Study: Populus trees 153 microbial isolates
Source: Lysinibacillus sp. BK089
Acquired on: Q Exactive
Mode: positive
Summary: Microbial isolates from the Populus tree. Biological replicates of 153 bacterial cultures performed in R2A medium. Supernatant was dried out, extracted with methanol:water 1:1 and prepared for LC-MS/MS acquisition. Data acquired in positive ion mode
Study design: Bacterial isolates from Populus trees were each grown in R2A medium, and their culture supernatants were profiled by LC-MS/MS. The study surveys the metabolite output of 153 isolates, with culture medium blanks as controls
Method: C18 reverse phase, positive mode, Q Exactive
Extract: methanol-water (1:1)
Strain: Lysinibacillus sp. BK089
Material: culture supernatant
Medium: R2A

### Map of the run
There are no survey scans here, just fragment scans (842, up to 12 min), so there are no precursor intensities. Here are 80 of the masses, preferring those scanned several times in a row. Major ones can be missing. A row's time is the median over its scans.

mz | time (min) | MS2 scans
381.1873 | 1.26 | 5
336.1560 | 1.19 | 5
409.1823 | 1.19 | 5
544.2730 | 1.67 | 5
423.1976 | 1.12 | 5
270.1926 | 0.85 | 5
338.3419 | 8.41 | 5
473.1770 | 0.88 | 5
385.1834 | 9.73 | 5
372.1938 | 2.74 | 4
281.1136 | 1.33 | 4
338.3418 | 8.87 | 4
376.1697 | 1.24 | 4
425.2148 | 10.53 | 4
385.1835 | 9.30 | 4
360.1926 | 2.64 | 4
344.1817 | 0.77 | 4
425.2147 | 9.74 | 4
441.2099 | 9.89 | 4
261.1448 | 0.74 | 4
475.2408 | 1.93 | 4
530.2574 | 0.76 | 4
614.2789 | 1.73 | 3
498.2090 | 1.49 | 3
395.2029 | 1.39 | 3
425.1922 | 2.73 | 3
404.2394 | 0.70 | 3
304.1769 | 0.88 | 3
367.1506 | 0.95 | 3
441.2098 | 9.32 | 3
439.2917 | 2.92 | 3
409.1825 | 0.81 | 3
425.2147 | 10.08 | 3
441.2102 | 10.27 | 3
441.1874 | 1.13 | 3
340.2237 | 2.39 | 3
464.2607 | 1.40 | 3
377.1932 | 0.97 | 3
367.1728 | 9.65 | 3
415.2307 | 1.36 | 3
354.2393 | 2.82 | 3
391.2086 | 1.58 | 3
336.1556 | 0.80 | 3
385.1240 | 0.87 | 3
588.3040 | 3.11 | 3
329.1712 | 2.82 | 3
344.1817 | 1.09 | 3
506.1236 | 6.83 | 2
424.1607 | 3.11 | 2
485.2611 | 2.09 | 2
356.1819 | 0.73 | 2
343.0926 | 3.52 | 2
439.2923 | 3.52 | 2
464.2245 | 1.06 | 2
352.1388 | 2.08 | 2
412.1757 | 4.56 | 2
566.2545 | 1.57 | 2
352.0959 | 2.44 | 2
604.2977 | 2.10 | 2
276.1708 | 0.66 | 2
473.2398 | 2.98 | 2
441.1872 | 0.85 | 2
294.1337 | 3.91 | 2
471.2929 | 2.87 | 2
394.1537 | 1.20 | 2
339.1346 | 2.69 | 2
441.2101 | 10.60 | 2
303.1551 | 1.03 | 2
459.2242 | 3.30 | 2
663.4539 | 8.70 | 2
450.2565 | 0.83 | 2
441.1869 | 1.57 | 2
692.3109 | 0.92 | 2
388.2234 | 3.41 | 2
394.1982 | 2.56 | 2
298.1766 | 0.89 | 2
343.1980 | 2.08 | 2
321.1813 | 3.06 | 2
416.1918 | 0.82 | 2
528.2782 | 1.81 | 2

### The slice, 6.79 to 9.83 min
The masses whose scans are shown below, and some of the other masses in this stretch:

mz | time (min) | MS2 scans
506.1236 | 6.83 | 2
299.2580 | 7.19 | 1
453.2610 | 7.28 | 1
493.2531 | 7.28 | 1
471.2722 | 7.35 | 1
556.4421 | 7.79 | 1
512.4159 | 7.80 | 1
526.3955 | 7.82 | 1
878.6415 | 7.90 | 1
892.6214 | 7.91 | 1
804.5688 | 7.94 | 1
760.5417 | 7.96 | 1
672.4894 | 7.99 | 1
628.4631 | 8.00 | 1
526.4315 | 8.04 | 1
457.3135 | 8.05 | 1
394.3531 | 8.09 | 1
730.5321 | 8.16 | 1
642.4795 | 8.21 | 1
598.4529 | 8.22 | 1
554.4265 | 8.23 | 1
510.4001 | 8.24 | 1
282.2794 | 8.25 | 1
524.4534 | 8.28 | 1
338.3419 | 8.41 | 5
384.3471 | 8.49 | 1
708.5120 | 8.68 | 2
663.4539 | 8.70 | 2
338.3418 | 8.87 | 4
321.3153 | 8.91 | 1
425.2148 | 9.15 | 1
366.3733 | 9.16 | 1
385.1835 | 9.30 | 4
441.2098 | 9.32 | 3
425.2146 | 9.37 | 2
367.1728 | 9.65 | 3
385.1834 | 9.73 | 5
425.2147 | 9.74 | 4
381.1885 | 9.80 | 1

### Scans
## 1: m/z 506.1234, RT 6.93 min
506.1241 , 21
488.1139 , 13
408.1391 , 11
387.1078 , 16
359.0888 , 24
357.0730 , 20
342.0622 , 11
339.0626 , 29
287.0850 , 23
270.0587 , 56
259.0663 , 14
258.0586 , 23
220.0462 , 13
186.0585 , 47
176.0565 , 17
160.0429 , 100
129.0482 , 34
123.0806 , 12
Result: Ranked ion formulas (unconfirmed): C22H24N3O9S+ 0.42. Mass differences fit H2O to 488.1139. Fragments with one fitting formula: 123.0806 C8H11O+.

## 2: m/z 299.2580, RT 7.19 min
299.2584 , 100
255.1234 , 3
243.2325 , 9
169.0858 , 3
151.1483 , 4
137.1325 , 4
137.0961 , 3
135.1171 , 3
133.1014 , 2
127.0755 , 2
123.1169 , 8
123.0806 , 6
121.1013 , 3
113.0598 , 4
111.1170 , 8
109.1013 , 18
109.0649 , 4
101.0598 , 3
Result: The ion is C18H35O3+.
Assigned peaks: 101.0598: C5H9O2+ | 109.0649: C7H9O+ | 109.1013: C8H13+ | 111.1170: C8H15+ | 113.0598: C6H9O2+ | 121.1013: C9H13+ | 123.0806: C8H11O+ | 123.1169: C9H15+ | 127.0755: C7H11O2+ | 133.1014: C10H13+ | 135.1171: C10H15+ | 137.0961: C9H13O+ | 137.1325: C10H17+ | 151.1483: C11H19+ | 243.2325: C15H31O2+ loss of C3H4O | 299.2584: C18H35O3+ precursor

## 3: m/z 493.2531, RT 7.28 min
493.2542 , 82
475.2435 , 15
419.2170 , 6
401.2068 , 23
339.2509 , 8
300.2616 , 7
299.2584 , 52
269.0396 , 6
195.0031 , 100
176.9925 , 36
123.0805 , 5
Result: [M+Na]+ of LPG 15:0, C21H43O9P.
Assigned peaks: 123.0805: C8H11O+ | 176.9925: C3H7NaO5P+ | 195.0031: C3H9NaO6P+ | 269.0396: C6H15NaO8P+ | 299.2584: C18H35O3+ | 339.2509: C18H36NaO4+ | 401.2068: C18H35NaO6P+ loss of C3H8O3 | 419.2170: C18H37NaO7P+ loss of C3H6O2 | 475.2435: C21H41NaO8P+ loss of H2O | 493.2542: C21H43NaO9P+ precursor

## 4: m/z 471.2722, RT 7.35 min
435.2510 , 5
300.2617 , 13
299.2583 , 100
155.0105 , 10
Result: Elutes with scan 3, and together they fit one molecule, C21H43O9P, as [M+Na]+ there and [M+H]+ here. [M+H]+ of LPG 15:0, C21H43O9P.
Assigned peaks: 155.0105: C3H8O5P+ | 299.2583: C18H35O3+ | 435.2510: C21H40O7P+ loss of 2 H2O

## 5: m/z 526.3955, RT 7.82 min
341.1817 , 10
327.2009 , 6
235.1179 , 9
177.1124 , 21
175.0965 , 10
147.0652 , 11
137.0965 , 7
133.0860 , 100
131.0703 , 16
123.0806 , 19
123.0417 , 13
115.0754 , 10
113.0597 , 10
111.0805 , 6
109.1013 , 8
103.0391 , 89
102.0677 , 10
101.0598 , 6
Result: Ion C26H56NO9+, likely [M+NH4]+ of C26H52O9; structure open. Likely class: Carboxylic acids and derivatives.
Assigned peaks: 101.0598: C5H9O2+ | 103.0391: C4H7O3+ | 109.1013: C8H13+ | 111.0805: C7H11O+ | 113.0597: C6H9O2+ | 115.0754: C6H11O2+ | 123.0806: C8H11O+ | 131.0703: C6H11O3+ | 133.0860: C6H13O3+ | 137.0965: C9H13O+ | 147.0652: C6H11O4+ | 175.0965: C8H15O4+ | 177.1124: C8H17O4+ | 235.1179: C10H19O6+ | 327.2009: C14H31O8+ | 341.1817: C14H29O9+

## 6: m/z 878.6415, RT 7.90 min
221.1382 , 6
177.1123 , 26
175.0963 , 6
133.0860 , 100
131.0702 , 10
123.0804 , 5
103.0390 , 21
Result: Ion formula probably C43H92NO16+.
Assigned peaks: 103.0390: C4H7O3+ | 123.0804: C8H11O+ | 131.0702: C6H11O3+ | 133.0860: C6H13O3+ | 175.0963: C8H15O4+ | 177.1123: C8H17O4+ | 221.1382: C10H21O5+
Structure candidates for C43H88O16 [M+NH4]+, most likely first: CCCCCCCCCCCCCOCCOCCOCCOCCOCCOCCOCCOCCOCCOCCOCCOCCOCCOCCOCCO: 0.42 | not listed: 0.58

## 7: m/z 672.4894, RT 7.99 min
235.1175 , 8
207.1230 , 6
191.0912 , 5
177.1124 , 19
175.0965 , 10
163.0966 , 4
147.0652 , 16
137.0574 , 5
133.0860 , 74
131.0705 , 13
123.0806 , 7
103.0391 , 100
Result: Ion C33H70NO12+, likely [M+NH4]+ of C33H66O12; structure open. Likely class: Carboxylic acids and derivatives.
Assigned peaks: 103.0391: C4H7O3+ | 123.0806: C8H11O+ | 131.0705: C6H11O3+ | 133.0860: C6H13O3+ | 147.0652: C6H11O4+ | 163.0966: C7H15O4+ | 175.0965: C8H15O4+ | 177.1124: C8H17O4+ | 191.0912: C8H15O5+ | 207.1230: C9H19O5+ | 235.1175: C10H19O6+
Structure candidates for C33H66O12 [M+NH4]+, most likely first: CCCCCCCCCCCCCOCCOCCOCCOCCOCCOCCOCCOCCOCCOCC(=O)O: 0.34 | CCCCCCCCCCCCCOC(=O)COCCOCCOCCOCCOCCOCCOCCOCCOCCO (in silico): 0.04 | not listed: 0.62

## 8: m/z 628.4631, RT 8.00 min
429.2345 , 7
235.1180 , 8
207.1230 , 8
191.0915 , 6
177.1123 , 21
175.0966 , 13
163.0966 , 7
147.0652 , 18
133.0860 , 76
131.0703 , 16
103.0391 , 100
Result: Ion C31H66NO11+, likely [M+NH4]+ of C31H62O11; structure open. Likely class: Carboxylic acids and derivatives.
Assigned peaks: 103.0391: C4H7O3+ | 131.0703: C6H11O3+ | 133.0860: C6H13O3+ | 147.0652: C6H11O4+ | 163.0966: C7H15O4+ | 175.0966: C8H15O4+ | 177.1123: C8H17O4+ | 191.0915: C8H15O5+ | 207.1230: C9H19O5+ | 235.1180: C10H19O6+ | 429.2345: C18H37O11+
Structure candidates for C31H62O11 [M+NH4]+, most likely first: CCCCCCCCCCCCCOCCOCCOCCOCCOCCOCCOCCOCCOCC(=O)O: 0.19 | not listed: 0.81

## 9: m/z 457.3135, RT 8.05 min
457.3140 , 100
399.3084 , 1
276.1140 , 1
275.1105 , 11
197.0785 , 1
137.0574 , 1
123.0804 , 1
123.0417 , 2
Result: Ion C23H46NaO7+, likely [M+Na]+ of C23H46O7; structure open.
Assigned peaks: 123.0417: C5H8NaO2+ | 123.0804: C8H11O+ | 137.0574: C6H10NaO2+ | 197.0785: C8H14NaO4+ | 275.1105: C10H20NaO7+ | 399.3084: C21H44NaO5+ loss of C2H2O2 | 457.3140: C23H46NaO7+ precursor
Structure candidates for C23H46O7 [M+Na]+, most likely first: CCCCCCCCCCCCCOCCOCCOCCOCCOCC(=O)O: 0.12 | not listed: 0.88

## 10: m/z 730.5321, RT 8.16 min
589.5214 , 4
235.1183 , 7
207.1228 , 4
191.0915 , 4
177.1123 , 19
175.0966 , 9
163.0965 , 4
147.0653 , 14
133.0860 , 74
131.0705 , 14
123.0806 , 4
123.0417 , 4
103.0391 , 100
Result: Ion C36H76NO13+, likely [M+NH4]+ of C36H72O13; structure open. Likely class: Carboxylic acids and derivatives.
Assigned peaks: 103.0391: C4H7O3+ | 123.0806: C8H11O+ | 131.0705: C6H11O3+ | 133.0860: C6H13O3+ | 147.0653: C6H11O4+ | 163.0965: C7H15O4+ | 175.0966: C8H15O4+ | 177.1123: C8H17O4+ | 191.0915: C8H15O5+ | 207.1228: C9H19O5+ | 235.1183: C10H19O6+
Structure candidates for C36H72O13 [M+NH4]+, most likely first: CCCCCCCCCCCCCCOCCOCCOCCOCCOCCOCCOCCOCCOCCOCCOCC(=O)O: 0.34 | CCCCCCCCCCOCCOCCOCCOCCOCCOCCOCCOCCOCCOCCOCC(=O)OC(C)(C)C: 0.16 | CCCCCCCCCCCCCCOC(=O)COCCOCCOCCOCCOCCOCCOCCOCCOCCOCCO (in silico): 0.03 | not listed: 0.47

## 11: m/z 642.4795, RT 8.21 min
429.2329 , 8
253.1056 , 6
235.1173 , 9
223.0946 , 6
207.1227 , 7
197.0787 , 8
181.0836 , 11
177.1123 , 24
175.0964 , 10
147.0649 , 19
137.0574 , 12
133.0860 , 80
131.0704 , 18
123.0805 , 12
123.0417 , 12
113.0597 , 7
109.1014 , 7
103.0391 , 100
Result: Ion C32H68NO11+, likely [M+NH4]+ of C32H64O11; structure open. Likely class: Carboxylic acids and derivatives.
Assigned peaks: 103.0391: C4H7O3+ | 109.1014: C8H13+ | 113.0597: C6H9O2+ | 123.0805: C8H11O+ | 131.0704: C6H11O3+ | 133.0860: C6H13O3+ | 147.0649: C6H11O4+ | 175.0964: C8H15O4+ | 177.1123: C8H17O4+ | 207.1227: C9H19O5+ | 235.1173: C10H19O6+ | 429.2329: C18H37O11+
Structure candidates for C32H64O11 [M+NH4]+, most likely first: CCCCCCCCCCCCCCOCCOCCOCCOCCOCCOCCOCCOCCOCC(=O)O: 0.07 | CCCCCCCCCCOCCOCCOCCOCCOCCOCCOCCOCCOCC(=O)OC(C)(C)C: 0.05 | not listed: 0.88

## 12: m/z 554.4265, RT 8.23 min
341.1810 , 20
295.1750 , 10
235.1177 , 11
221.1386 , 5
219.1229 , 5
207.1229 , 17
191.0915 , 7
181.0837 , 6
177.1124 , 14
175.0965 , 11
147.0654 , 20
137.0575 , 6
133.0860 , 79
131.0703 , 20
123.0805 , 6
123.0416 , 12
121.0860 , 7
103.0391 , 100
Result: Ion C28H60NO9+, likely [M+NH4]+ of C28H56O9; structure open.
Assigned peaks: 103.0391: C4H7O3+ | 121.0860: C5H13O3+ | 123.0805: C8H11O+ | 131.0703: C6H11O3+ | 133.0860: C6H13O3+ | 147.0654: C6H11O4+ | 175.0965: C8H15O4+ | 177.1124: C8H17O4+ | 191.0915: C8H15O5+ | 207.1229: C9H19O5+ | 219.1229: C10H19O5+ | 221.1386: C10H21O5+ | 235.1177: C10H19O6+ | 295.1750: C13H27O7+ | 341.1810: C14H29O9+

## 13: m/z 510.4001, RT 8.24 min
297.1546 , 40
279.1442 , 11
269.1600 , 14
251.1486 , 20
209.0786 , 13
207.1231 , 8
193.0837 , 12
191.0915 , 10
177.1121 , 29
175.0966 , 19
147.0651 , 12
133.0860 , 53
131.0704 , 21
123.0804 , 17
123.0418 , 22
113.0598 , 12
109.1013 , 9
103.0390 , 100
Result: Ion C26H56NO8+, likely [M+NH4]+ of C26H52O8; structure open.
Assigned peaks: 103.0390: C4H7O3+ | 109.1013: C8H13+ | 113.0598: C6H9O2+ | 123.0804: C8H11O+ | 131.0704: C6H11O3+ | 133.0860: C6H13O3+ | 147.0651: C6H11O4+ | 175.0966: C8H15O4+ | 177.1121: C8H17O4+ | 191.0915: C8H15O5+ | 207.1231: C9H19O5+ | 251.1486: C11H23O6+ | 269.1600: C11H25O7+ | 279.1442: C12H23O7+ | 297.1546: C12H25O8+
Structure candidates for C26H52O8 [M+NH4]+, most likely first: CCCCCCCCCCCCCCOCCOCCOCCOCCOCCOCC(=O)O: 0.22 | not listed: 0.78

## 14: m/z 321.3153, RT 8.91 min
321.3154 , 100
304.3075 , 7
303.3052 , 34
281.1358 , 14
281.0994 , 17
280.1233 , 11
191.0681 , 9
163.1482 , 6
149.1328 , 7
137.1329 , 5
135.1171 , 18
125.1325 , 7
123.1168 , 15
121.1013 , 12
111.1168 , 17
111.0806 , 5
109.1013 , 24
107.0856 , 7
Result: The ion is C22H41O+.
Assigned peaks: 107.0856: C8H11+ | 109.1013: C8H13+ | 111.0806: C7H11O+ | 111.1168: C8H15+ | 121.1013: C9H13+ | 123.1168: C9H15+ | 125.1325: C9H17+ | 135.1171: C10H15+ | 137.1329: C10H17+ | 149.1328: C11H17+ | 163.1482: C12H19+ | 303.3052: C22H39+ loss of H2O | 321.3154: C22H41O+ precursor

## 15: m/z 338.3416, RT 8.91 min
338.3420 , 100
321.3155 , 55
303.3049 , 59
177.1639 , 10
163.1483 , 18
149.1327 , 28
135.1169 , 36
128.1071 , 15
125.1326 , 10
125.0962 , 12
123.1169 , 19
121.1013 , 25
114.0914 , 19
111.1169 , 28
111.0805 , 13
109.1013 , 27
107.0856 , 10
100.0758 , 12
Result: [M+H]+ of FA 22:1 amide, C22H43NO; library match, given at the level the spectrum supports. The chain is known only by its carbons and double bonds. Class: fatty acid amide.
Assigned peaks: 109.1013: C8H13+ | 111.1169: C8H15+ | 114.0914: C6H12NO+ | 121.1013: C9H13+ | 123.1169: C9H15+ | 125.1326: C9H17+ | 128.1071: C7H14NO+ | 135.1169: C10H15+ | 149.1327: C11H17+ | 163.1483: C12H19+ | 177.1639: C13H21+ | 303.3049: C22H39+ loss of H2O + NH3 | 321.3155: C22H41O+ loss of NH3 | 338.3420: C22H44NO+ precursor

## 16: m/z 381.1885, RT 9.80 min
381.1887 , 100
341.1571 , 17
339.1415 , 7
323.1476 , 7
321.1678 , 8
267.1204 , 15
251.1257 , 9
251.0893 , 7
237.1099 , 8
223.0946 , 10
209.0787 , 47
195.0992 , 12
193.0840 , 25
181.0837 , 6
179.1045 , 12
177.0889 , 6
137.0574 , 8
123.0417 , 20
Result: Ion C18H30NaO7+, likely [M+Na]+ of C18H30O7; structure open.
Assigned peaks: 123.0417: C5H8NaO2+ | 137.0574: C6H10NaO2+ | 177.0889: C9H14NaO2+ | 179.1045: C9H16NaO2+ | 181.0837: C8H14NaO3+ | 193.0840: C9H14NaO3+ | 195.0992: C9H16NaO3+ | 209.0787: C9H14NaO4+ | 223.0946: C10H16NaO4+ | 237.1099: C11H18NaO4+ | 251.0893: C11H16NaO5+ | 251.1257: C12H20NaO4+ | 267.1204: C12H20NaO5+ | 321.1678: C16H26NaO5+ loss of C2H4O2 | 323.1476: C15H24NaO6+ loss of C3H6O | 339.1415: C15H24NaO7+ loss of C3H6 | 341.1571: C15H26NaO7+ loss of C3H4 | 381.1887: C18H30NaO7+ precursor

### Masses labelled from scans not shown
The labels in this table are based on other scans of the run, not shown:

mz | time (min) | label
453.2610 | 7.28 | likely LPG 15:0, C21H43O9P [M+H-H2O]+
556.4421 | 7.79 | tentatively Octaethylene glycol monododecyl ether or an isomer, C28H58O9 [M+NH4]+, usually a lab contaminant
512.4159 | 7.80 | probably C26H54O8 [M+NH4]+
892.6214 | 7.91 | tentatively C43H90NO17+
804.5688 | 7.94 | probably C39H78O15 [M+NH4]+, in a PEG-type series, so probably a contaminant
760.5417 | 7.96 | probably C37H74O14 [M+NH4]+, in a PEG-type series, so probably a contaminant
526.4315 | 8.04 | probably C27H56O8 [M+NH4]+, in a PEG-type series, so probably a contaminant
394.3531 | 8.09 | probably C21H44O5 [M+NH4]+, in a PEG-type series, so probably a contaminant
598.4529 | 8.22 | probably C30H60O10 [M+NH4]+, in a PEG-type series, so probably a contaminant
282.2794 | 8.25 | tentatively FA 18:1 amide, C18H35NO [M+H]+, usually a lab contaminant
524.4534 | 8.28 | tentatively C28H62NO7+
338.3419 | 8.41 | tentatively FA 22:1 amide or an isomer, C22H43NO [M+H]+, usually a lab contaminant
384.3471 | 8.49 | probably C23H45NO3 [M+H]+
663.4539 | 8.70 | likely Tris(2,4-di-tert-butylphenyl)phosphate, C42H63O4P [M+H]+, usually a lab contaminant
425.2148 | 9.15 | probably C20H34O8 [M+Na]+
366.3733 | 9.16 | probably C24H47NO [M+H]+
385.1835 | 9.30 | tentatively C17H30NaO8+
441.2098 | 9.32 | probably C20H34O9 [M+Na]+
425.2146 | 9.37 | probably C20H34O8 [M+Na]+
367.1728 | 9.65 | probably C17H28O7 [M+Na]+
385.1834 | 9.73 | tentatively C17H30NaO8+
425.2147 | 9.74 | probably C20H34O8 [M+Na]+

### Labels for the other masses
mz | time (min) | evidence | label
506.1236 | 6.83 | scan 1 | unassigned
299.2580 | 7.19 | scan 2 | C18H35O3+
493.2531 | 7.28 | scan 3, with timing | probably [M+Na]+ of the molecule that gives 471.2722 (LPG 15:0)
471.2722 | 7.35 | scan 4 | LPG 15:0, C21H43O9P [M+H]+
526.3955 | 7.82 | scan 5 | probably C26H52O9 [M+NH4]+
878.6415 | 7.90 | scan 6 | tentatively C43H92NO16+
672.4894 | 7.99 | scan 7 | probably C33H66O12 [M+NH4]+, in a PEG-type series, so probably a contaminant
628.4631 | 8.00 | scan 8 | probably C31H62O11 [M+NH4]+, in a PEG-type series, so probably a contaminant
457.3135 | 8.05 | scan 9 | probably C23H46O7 [M+Na]+
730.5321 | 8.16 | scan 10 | probably C36H72O13 [M+NH4]+, in a PEG-type series, so probably a contaminant
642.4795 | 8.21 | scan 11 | probably C32H64O11 [M+NH4]+, in a PEG-type series, so probably a contaminant
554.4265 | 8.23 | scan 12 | probably C28H56O9 [M+NH4]+, in a PEG-type series, so probably a contaminant
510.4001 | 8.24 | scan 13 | probably C26H52O8 [M+NH4]+, in a PEG-type series, so probably a contaminant
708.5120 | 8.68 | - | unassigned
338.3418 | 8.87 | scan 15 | putatively FA 22:1 amide, C22H43NO [M+H]+, usually a lab contaminant
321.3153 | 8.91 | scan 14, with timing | probably [M+H-NH3]+ of the molecule that gives 338.3418 (putatively FA 22:1 amide), usually a lab contaminant
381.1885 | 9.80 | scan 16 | probably C18H30O7 [M+Na]+

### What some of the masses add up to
- At 7.35 min, 2 masses probably come from one molecule, LPG 15:0 (C21H43O9P): 471.2722 [M+H]+ and 493.2531 [M+Na]+.
- At 8.87 min, 2 masses probably come from one molecule, putatively FA 22:1 amide (C22H43NO), usually a lab contaminant: 338.3418 [M+H]+ and 321.3153 [M+H-NH3]+.